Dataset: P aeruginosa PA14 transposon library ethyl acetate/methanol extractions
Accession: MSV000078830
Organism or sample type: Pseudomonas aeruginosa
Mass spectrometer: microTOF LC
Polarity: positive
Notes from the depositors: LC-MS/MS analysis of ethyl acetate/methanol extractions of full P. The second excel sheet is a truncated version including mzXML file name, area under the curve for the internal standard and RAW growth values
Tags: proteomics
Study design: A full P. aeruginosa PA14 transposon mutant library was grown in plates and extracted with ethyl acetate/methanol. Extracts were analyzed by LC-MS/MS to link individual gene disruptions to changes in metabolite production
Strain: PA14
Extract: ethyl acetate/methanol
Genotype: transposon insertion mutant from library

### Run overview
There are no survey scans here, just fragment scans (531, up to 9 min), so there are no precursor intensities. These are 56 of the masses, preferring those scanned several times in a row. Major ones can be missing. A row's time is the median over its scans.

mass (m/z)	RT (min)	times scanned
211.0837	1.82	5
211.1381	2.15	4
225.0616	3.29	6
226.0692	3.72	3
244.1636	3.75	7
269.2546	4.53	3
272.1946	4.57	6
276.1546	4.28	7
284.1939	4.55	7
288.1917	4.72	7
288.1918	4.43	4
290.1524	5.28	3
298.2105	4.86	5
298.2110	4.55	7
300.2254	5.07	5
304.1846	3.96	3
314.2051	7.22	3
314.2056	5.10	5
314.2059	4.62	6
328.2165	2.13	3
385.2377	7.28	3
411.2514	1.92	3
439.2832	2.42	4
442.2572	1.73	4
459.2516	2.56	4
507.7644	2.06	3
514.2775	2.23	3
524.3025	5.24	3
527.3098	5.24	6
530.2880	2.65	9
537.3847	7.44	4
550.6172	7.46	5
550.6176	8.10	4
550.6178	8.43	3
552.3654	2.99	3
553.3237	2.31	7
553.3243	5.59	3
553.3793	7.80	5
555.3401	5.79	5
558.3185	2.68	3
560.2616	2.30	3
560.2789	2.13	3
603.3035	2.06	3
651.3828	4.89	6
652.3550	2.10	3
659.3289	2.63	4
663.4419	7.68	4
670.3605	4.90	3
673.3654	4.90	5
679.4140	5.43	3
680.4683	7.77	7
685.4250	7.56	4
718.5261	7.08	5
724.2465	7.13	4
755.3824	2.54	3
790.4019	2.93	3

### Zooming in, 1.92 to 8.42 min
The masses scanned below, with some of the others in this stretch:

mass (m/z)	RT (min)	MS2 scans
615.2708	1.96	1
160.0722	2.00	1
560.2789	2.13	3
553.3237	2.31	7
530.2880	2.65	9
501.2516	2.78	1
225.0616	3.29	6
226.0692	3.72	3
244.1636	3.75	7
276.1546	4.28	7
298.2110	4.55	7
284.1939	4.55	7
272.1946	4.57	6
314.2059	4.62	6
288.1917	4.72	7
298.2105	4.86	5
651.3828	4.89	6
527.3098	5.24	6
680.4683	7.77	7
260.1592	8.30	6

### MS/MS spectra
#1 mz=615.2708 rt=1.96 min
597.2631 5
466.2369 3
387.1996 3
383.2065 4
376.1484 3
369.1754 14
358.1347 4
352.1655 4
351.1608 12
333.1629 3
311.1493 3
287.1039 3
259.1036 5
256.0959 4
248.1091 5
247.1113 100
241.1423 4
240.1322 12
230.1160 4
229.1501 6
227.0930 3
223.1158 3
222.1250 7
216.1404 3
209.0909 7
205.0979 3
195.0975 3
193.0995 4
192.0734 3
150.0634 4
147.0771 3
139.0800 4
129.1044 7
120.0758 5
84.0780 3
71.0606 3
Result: Best ion formula, uncertain: C33H36FN6O5+.
Peak assignments: 597.2631: C33H34FN6O4+ (loss of H2O); 259.1036: C9H15N4O5+; 120.0758: C3H10N3O2+
Structure candidates for C33H35FN6O5 [M+H]+, most likely first: COC(=O)c1ccc2nc(C(C)N3CCN(c4cccc(OCc5ccc(C#N)cc5F)n4)CC3CO)n(CC3CCO3)c2c1 (5%); [C-]#[N+]c1ccc(COc2cccc(N3CCN(C(C)c4nc5ccc(C(=O)OC)cc5n4CC4CCO4)C(CO)C3)n2)c(F)c1 (4%); [C-]#[N+]c1ccc(COc2cc(OC)cc(N3CCN(C(C)c4nc5ccc(C(=O)OC)cc5n4CC4CCO4)CC3)n2)c(F)c1 (3%); other (88%)

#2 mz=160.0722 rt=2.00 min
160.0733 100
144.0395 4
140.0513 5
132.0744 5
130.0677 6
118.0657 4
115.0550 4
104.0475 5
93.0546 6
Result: Best ion formula, uncertain: C8H11NNaO+. This scan alone may not settle the call.

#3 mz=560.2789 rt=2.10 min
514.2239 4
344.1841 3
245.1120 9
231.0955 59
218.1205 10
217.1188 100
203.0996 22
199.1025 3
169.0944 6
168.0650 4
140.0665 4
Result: Tentatively CC(N)C(=O)N1CCCC1C(=O)NC(Cc1ccccc1)C(=O)N1CCCC1C(=O)NC(CCC(=O)O)C(=O)O or a related isomer (C27H37N5O8, [M+H]+). This scan alone may not settle the call.
Peak assignments: 217.1188: C9H17N2O4+

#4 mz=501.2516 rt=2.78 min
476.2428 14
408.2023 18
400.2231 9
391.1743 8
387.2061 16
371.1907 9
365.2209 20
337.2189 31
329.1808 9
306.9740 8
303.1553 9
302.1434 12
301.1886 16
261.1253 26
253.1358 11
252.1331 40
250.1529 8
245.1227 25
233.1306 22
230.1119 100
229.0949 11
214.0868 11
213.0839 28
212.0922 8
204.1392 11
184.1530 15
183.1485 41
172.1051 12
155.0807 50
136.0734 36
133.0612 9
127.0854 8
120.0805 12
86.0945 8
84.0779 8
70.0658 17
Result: Best ion formula, uncertain: C24H33N6O6+. The call may need more than this one scan.
Peak assignments: 408.2023: C22H26N5O3+ (loss of C2H7NO3); 329.1808: C14H25N4O5+ (loss of C10H8N2O); 302.1434: C11H20N5O5+ (loss of C13H13NO); 213.0839: C4H13N4O6+; 204.1392: C13H18NO+; 183.1485: C10H19N2O+; 155.0807: C7H11N2O2+; 133.0612: C4H9N2O3+; 120.0805: C8H10N+; 70.0658: C4H8N+
Structure candidates for C24H32N6O6 [M+H]+, most likely first: CC(O)C(NC(=O)C(N)Cc1cnc[nH]1)C(=O)N1CCCC1C(=O)NC(Cc1ccccc1)C(=O)O (in silico) (11%); other (89%)

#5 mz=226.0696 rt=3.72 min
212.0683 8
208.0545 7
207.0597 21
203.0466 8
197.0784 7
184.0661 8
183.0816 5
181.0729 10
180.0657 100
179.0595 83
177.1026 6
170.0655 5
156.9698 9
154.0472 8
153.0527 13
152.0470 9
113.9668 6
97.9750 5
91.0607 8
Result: Ion formula C13H9N2O2+; adduct and structure open. The selected precursor is its M+1 isotope peak.

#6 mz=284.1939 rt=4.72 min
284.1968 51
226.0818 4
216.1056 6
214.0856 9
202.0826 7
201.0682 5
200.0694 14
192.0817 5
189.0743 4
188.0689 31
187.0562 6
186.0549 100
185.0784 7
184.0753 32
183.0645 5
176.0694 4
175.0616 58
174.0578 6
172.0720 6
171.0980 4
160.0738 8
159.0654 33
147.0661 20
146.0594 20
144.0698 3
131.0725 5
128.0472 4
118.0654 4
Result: Likely calcium adduct ion: CaC13H30N3O+.

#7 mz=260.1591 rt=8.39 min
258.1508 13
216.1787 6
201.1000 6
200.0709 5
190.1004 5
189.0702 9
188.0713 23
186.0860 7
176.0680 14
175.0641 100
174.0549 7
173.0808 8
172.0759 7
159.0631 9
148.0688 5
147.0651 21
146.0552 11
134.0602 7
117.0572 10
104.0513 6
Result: Likely calcium adduct ion: CaC14H24N2+.

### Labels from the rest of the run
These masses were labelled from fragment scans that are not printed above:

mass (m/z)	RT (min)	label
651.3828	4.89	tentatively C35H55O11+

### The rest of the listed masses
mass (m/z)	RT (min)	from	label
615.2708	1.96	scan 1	tentatively C33H36FN6O5+
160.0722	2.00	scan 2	tentatively C8H11NNaO+
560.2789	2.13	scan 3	tentatively CC(N)C(=O)N1CCCC1C(=O)NC(Cc1ccccc1)C(=O)N1CCCC1C(=O)NC(CCC(=O)O)C(=O)O or an isomer, C27H37N5O8 [M+H]+
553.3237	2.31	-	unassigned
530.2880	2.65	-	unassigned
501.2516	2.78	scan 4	tentatively C24H33N6O6+
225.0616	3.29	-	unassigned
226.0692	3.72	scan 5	perhaps an isotope peak of C13H9N2O2+
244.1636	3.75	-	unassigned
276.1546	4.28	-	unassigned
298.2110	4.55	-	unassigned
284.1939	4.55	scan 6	probably a calcium adduct ion
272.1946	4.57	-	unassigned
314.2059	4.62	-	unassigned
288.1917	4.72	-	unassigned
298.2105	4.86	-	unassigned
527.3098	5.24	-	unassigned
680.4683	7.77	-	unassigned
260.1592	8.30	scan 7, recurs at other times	probably a calcium adduct ion (perhaps background, or a peak's tail)